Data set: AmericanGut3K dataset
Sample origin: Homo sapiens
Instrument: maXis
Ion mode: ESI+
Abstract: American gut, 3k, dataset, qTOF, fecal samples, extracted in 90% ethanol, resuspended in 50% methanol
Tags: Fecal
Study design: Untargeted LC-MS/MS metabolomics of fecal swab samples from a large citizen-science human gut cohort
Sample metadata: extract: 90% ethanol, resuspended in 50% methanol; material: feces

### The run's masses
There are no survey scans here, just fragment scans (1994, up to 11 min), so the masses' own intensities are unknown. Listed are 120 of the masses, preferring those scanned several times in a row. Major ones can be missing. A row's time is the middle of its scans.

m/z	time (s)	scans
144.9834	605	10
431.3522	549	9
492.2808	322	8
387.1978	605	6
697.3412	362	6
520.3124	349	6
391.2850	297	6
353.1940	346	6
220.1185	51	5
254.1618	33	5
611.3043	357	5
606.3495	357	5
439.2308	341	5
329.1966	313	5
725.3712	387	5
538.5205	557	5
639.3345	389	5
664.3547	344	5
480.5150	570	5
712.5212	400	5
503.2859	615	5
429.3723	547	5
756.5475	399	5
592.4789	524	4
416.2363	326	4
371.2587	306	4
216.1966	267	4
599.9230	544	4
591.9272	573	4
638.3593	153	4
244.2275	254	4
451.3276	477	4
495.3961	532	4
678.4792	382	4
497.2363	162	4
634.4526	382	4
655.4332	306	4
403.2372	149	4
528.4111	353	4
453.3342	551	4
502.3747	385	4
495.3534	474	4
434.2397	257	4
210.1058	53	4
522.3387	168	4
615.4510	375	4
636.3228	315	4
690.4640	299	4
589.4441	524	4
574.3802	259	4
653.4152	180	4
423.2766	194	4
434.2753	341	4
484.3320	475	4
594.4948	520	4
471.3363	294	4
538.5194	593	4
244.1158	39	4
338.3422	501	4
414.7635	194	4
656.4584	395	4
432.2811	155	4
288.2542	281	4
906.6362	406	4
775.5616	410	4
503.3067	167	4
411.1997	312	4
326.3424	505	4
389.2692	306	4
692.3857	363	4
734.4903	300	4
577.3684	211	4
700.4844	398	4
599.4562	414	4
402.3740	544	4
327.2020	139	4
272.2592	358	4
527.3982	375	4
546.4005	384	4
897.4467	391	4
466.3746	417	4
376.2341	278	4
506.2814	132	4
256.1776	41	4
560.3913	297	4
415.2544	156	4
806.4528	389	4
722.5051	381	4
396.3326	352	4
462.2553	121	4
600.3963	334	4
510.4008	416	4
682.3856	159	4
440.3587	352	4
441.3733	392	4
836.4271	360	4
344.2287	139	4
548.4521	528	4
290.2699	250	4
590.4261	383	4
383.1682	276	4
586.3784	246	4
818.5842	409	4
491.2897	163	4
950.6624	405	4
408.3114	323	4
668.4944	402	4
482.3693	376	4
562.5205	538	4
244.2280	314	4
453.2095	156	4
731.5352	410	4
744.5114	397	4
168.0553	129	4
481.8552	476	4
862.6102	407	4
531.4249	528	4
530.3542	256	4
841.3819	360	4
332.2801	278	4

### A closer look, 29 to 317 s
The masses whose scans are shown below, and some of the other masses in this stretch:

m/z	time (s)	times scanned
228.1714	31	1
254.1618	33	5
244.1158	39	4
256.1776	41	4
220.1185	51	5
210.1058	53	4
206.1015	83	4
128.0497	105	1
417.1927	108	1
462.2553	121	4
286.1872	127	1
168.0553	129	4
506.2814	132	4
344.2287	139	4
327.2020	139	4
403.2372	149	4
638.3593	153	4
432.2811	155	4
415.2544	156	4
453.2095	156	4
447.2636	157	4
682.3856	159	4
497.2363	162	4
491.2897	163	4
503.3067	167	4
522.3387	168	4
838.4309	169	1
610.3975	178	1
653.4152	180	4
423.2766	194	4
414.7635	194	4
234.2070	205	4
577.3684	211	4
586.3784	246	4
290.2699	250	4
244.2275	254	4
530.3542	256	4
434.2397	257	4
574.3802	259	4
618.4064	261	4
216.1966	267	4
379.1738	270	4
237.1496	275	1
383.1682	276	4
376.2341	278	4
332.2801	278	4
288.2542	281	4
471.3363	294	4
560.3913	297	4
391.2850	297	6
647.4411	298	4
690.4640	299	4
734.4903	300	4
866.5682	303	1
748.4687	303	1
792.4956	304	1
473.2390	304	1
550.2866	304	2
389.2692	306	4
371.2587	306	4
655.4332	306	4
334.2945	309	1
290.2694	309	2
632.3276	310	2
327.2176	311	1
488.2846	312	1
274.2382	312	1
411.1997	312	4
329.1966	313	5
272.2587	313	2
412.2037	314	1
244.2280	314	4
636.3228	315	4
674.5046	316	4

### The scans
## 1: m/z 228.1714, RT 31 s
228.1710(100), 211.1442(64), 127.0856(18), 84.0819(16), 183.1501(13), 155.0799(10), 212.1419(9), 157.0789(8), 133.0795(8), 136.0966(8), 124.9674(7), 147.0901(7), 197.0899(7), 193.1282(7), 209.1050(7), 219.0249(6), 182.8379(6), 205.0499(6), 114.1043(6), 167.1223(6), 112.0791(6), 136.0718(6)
Ion formula probably C11H22N3O2+.

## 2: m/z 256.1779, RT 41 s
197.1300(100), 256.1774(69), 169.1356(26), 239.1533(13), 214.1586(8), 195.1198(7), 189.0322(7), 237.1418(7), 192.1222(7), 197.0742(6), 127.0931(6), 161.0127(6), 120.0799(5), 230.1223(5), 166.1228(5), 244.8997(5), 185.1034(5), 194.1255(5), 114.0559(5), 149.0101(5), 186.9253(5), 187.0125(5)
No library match. No confident formula. Small ions: 120.0799 C8H10N+.

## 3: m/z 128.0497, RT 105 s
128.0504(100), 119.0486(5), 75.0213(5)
Ion formula probably C9H6N+. This ion alone may not settle the call.

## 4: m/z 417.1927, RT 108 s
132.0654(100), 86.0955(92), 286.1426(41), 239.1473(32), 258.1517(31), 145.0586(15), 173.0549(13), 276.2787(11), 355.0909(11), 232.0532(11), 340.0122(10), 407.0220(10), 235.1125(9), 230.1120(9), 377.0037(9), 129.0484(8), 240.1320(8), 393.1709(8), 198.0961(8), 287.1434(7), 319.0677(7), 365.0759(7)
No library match. No confident formula. Small ions: 173.0549 C6H9N2O4+, 132.0654 C5H10NO3+, 86.0955 C5H12N+. Possible markers: 86.0955 (leucine or isoleucine immonium).

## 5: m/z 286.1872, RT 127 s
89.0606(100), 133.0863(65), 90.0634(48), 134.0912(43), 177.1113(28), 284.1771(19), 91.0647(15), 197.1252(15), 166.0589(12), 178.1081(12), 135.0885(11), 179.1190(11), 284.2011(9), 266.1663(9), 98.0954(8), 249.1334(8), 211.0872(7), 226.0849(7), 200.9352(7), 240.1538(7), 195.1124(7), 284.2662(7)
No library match. No confident formula. Small ions: 98.0954 C6H12N+.

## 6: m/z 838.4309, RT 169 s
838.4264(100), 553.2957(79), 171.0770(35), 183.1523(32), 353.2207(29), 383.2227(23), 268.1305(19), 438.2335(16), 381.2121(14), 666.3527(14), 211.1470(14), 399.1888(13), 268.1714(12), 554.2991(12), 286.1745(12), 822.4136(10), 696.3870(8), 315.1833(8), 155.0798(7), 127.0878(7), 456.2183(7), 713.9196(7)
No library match. No confident formula.

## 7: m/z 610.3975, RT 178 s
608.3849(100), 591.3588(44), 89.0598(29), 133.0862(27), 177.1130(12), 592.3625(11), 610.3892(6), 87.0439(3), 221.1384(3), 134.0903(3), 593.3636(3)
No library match. No confident formula. Small ions: 89.0598 C4H9O2+. Possible markers: 89.0598 (polyethylene glycol unit).

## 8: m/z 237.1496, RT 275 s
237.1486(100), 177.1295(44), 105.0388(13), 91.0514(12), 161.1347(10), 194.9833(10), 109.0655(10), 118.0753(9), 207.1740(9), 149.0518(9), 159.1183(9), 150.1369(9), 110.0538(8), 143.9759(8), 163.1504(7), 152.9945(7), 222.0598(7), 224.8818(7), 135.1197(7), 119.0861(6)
Ion formula C14H21O3+; adduct and structure open. A better scan would help confirm this.

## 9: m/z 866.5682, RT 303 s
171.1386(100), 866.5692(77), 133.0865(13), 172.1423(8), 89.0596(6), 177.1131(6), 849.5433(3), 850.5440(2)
[M+NH4]+ of C40H80O18, probably CCCCCCCC(=O)OCCOCCOCCOCCOCCOCCOCCOCCOCCOCCOCCOCCOCCOCCOCCOCCO. (p = 0.73). Likely class: Fatty Acyls.
Chance of each structure for C40H80O18 [M+NH4]+:
- CCCCCCCC(=O)OCCOCCOCCOCCOCCOCCOCCOCCOCCOCCOCCOCCOCCOCCOCCOCCO: 0.73
- none of these: 0.27
Peak assignments:
- 89.0596 = C4H9O2+ from *CCOCCO
- 171.1386 = C10H19O2+ from *CCOC(=O)CCCCCCC
- 866.5692 = C40H84NO18+ (precursor)

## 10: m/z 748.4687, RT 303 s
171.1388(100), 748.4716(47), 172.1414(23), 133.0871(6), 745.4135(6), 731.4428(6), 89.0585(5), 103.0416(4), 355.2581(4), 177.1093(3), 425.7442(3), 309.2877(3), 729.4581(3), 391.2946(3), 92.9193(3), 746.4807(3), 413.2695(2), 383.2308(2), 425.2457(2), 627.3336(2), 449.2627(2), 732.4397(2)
Ion formula probably C34H70NO16+. A better scan would help confirm this.

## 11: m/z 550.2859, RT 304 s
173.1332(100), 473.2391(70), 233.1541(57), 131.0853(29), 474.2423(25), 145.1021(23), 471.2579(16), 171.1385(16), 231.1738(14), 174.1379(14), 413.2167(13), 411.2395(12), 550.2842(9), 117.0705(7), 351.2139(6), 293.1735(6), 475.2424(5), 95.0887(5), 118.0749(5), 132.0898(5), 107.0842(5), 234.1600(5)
Ion formula probably C25H44NO12+. A better scan would help confirm this. (p = 0.82).
Peak assignments:
- 117.0705 = C9H9+
- 131.0853 = C10H11+
- 171.1385 = C10H19O2+
- 173.1332 = C13H17+
- 231.1738 = C16H23O+
- 233.1541 = C15H21O2+
- 293.1735 = C17H25O4+
- 351.2139 = C20H31O5+
- 411.2395 = C22H35O7+
- 413.2167 = C21H33O8+
- 471.2579 = C24H39O9+ loss of CH5NO3
- 473.2391 = C23H37O10+ loss of C2H7NO2
- 550.2842 = C25H44NO12+ (precursor)

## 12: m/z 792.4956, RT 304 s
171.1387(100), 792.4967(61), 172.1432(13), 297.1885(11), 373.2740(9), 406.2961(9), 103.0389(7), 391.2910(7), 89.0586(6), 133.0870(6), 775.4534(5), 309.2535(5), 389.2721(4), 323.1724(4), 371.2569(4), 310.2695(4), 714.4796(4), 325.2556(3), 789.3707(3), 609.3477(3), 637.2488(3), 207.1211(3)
Ion formula C36H74NO17+; adduct and structure open. A better scan would help confirm this.

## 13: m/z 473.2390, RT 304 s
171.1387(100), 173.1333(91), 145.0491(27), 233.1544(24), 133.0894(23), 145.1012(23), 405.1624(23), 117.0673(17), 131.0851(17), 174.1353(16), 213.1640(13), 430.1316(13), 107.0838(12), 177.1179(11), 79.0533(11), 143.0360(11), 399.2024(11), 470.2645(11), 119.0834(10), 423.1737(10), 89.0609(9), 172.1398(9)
Ion formula probably C23H37O10+.

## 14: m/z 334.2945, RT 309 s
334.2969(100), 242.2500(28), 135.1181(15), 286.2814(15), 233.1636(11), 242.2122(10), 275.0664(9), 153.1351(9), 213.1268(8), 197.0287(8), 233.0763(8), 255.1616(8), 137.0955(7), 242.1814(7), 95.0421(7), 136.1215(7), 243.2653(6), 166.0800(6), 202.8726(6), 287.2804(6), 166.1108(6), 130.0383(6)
Ion formula probably C18H40NO4+. A better scan would help confirm this.

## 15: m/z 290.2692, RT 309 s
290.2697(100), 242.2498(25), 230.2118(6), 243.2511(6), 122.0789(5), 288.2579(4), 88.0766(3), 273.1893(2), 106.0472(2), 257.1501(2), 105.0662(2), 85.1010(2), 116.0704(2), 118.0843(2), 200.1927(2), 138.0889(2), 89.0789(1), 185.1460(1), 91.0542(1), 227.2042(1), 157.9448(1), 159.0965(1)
Ion formula probably C16H36NO3+.

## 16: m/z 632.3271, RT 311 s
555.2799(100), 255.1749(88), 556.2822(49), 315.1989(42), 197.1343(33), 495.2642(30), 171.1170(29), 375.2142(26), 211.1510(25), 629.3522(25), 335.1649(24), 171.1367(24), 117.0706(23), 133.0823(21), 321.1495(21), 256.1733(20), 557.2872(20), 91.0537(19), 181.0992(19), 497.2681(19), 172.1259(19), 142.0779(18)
Ion formula probably C30H50NO13+. (p = 0.60).
Peak assignments:
- 91.0537 = C7H7+
- 117.0706 = C9H9+
- 142.0779 = C11H10+•
- 171.1170 = C13H15+
- 171.1367 = C10H19O2+
- 255.1749 = C18H23O+
- 315.1989 = C23H25N+•
- 321.1495 = C21H21O3+
- 335.1649 = C22H23O3+
- 375.2142 = C22H31O5+
- 555.2799 = C28H43O11+ loss of C2H7NO2

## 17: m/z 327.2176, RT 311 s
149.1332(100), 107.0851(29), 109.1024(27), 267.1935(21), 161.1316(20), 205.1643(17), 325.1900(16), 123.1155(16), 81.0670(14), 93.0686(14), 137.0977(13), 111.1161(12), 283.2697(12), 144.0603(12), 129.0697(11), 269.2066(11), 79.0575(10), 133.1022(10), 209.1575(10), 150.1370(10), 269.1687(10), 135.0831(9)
Ion formula probably C18H31O5+. A better scan would help confirm this.

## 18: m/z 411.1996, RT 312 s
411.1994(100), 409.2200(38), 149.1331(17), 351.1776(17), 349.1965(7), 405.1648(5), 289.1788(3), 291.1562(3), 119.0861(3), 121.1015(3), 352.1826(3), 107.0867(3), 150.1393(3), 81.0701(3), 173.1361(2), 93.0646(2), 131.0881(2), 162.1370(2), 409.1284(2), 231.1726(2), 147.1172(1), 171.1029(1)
Likely formula C19H32O8 ([M+Na]+, ion C19H32NaO8+).

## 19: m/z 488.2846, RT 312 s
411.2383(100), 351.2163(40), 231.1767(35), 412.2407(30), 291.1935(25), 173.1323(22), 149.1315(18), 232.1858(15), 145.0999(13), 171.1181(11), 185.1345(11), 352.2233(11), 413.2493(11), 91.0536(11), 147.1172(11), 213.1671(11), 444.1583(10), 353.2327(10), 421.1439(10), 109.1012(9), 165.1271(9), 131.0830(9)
Ion formula probably C24H42NO9+. A better scan would help confirm this. (p = 0.66).
Peak assignments:
- 91.0536 = C7H7+
- 109.1012 = C8H13+
- 145.0999 = C11H13+
- 147.1172 = C11H15+
- 149.1315 = C11H17+
- 165.1271 = C11H17O+
- 173.1323 = C13H17+
- 291.1935 = C18H27O3+
- 351.2163 = C20H31O5+
- 352.2233 = C20H32O5+•
- 353.2327 = C20H33O5+
- 411.2383 = C22H35O7+ loss of C2H7NO2

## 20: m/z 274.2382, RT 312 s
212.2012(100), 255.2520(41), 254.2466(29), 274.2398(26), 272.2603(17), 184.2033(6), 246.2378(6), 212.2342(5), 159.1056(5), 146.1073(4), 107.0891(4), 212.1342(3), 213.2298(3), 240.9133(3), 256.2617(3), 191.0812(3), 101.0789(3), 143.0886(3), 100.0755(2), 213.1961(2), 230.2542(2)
Ion formula probably C15H32NO3+. (p = 0.53).
Chance of each structure for C15H31NO3 [M+H]+:
- N-[2-(2-hydroxyethoxy)ethyl]undecanamide, CCCCCCCCCCC(=O)NCCOCCO: 0.44
- none of these: 0.56
Peak assignments:
- 212.2012 = C13H26NO+ loss of C2H6O2
- 274.2398 = C15H32NO3+ (precursor)

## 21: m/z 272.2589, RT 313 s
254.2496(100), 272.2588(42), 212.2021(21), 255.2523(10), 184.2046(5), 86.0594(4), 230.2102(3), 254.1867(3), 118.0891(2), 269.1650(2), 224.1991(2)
Ion formula probably C16H34NO2+. A better scan would help confirm this.

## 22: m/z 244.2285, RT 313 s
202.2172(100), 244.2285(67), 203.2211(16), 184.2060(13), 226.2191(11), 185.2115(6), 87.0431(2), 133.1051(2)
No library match. Tentative formulas, best first: C14H30NO2+ 0.49. Neutral losses: C2H2O to 202.2172, C2H4O2 to 184.2060.

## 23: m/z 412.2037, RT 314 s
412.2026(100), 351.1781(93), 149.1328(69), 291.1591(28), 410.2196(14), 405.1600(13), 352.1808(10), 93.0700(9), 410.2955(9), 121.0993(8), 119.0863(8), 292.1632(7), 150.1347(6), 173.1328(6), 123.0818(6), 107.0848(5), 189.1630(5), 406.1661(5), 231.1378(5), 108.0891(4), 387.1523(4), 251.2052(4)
Likely formula C19H32O8 ([M+Na]+, ion C19H32NaO8+). What was isolated is the M+1 isotope of that ion. (p = 0.82)

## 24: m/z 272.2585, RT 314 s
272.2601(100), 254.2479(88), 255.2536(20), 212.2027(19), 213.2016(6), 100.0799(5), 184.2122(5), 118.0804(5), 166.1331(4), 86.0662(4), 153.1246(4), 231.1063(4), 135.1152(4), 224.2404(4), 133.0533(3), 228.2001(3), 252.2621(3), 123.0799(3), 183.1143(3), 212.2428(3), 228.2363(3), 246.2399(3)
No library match. Tentative formulas, best first: C16H34NO2+ 0.88. If right, neutral C16H33NO2, [M+H]+. Neutral losses: H2O to 254.2479.

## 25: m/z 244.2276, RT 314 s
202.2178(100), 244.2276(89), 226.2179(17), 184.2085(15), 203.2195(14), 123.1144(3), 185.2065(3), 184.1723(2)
Ion formula C14H30NO2+; adduct and structure open. A better scan would help confirm this.

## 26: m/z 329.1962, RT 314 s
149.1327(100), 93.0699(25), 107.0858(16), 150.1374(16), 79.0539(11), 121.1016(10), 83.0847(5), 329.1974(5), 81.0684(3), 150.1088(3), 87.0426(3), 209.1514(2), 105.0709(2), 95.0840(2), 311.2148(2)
Likely formula C17H28O6 ([M+H]+, ion C17H29O6+). (p = 0.89). Likely class: Carboxylic acids and derivatives.
Peak assignments:
- 79.0539 = C6H7+
- 83.0847 = C6H11+
- 93.0699 = C7H9+
- 107.0858 = C8H11+
- 121.1016 = C9H13+
- 149.1327 = C11H17+
- 329.1974 = C17H29O6+ (precursor)

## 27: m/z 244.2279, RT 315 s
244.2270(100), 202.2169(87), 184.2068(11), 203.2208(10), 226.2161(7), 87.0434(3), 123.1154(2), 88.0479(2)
Likely formula C14H29NO2 ([M+H]+, ion C14H30NO2+). A better scan would help confirm this. (p = 0.77).
Peak assignments:
- 202.2169 = C12H28NO+ loss of C2H2O
- 226.2161 = C14H28NO+ loss of H2O
- 244.2270 = C14H30NO2+ (precursor)

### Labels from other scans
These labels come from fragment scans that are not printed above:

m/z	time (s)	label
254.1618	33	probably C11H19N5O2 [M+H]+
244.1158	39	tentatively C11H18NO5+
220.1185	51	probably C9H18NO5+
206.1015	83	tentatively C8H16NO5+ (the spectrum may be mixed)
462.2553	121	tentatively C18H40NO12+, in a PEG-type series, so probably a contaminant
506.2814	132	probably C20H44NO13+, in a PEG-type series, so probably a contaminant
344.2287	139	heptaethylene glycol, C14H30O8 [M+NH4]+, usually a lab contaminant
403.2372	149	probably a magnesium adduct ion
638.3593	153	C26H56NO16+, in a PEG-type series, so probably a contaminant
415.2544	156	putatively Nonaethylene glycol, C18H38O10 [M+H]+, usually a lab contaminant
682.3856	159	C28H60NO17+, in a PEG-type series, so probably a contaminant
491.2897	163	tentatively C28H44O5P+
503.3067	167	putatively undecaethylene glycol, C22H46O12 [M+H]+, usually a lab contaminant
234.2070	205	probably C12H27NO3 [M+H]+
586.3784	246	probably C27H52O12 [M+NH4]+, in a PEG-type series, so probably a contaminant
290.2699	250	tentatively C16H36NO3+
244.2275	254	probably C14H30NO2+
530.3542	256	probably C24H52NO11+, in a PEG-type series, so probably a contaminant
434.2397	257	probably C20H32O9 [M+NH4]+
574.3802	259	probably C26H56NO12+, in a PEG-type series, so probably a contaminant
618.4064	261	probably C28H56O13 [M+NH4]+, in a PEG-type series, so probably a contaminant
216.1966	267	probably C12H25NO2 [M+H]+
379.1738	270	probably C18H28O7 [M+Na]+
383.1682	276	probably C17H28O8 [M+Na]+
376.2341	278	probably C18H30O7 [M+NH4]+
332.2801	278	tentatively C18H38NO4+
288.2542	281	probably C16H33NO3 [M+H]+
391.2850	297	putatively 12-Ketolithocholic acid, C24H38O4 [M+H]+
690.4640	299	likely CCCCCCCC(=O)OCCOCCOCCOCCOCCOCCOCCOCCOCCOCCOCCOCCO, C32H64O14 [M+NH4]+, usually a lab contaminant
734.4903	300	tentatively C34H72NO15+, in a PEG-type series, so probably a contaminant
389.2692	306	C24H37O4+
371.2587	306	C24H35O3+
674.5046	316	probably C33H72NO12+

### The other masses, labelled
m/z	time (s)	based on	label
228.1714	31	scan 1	tentatively C11H22N3O2+
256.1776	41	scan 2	unassigned
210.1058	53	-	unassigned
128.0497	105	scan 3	tentatively C9H6N+
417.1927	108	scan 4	unassigned
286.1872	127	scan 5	unassigned
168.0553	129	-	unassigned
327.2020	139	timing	probably [M+H]+ of the molecule that gives 344.2287 (heptaethylene glycol), usually a lab contaminant
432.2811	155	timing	probably [M+NH4]+ of the molecule that gives 415.2544 (putatively Nonaethylene glycol), usually a lab contaminant
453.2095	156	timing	probably [M+K]+ of the molecule that gives 415.2544 (putatively Nonaethylene glycol), usually a lab contaminant
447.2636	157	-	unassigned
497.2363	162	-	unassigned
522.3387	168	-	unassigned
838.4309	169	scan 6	unassigned
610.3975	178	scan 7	unassigned
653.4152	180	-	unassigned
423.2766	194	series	probably an ethoxylated polymer, one of a series with steps of C2H4O
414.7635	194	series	probably an ethoxylated polymer, one of a series with steps of C2H4O
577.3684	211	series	probably an ethoxylated polymer, one of a series with steps of C2H4O
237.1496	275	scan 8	probably C14H21O3+
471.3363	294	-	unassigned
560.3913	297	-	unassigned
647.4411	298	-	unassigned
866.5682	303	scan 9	likely CCCCCCCC(=O)OCCOCCOCCOCCOCCOCCOCCOCCOCCOCCOCCOCCOCCOCCOCCOCCO, C40H80O18 [M+NH4]+, usually a lab contaminant
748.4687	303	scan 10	tentatively C34H70NO16+
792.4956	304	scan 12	probably C36H74NO17+
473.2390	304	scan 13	tentatively C23H37O10+
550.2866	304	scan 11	tentatively C25H44NO12+
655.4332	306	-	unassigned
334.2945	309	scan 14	tentatively C18H40NO4+
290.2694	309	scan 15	tentatively C16H36NO3+
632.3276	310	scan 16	tentatively C30H50NO13+
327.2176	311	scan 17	tentatively C18H31O5+
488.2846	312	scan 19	tentatively C24H42NO9+
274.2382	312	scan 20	tentatively C15H32NO3+
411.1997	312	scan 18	probably C19H32O8 [M+Na]+
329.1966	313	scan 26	probably C17H28O6 [M+H]+
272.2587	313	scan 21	tentatively C16H34NO2+
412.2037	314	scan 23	perhaps an isotope peak of C19H32NaO8+
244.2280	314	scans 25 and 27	probably C14H29NO2 [M+H]+
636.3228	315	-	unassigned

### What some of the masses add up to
- At 139 s, 2 masses probably come from one molecule, heptaethylene glycol (C14H30O8), usually a lab contaminant: 344.2287 [M+NH4]+ and 327.2020 [M+H]+.
- At 156 s, 3 masses probably come from one molecule, putatively Nonaethylene glycol (C18H38O10), usually a lab contaminant: 415.2544 [M+H]+, 432.2811 [M+NH4]+ and 453.2095 [M+K]+.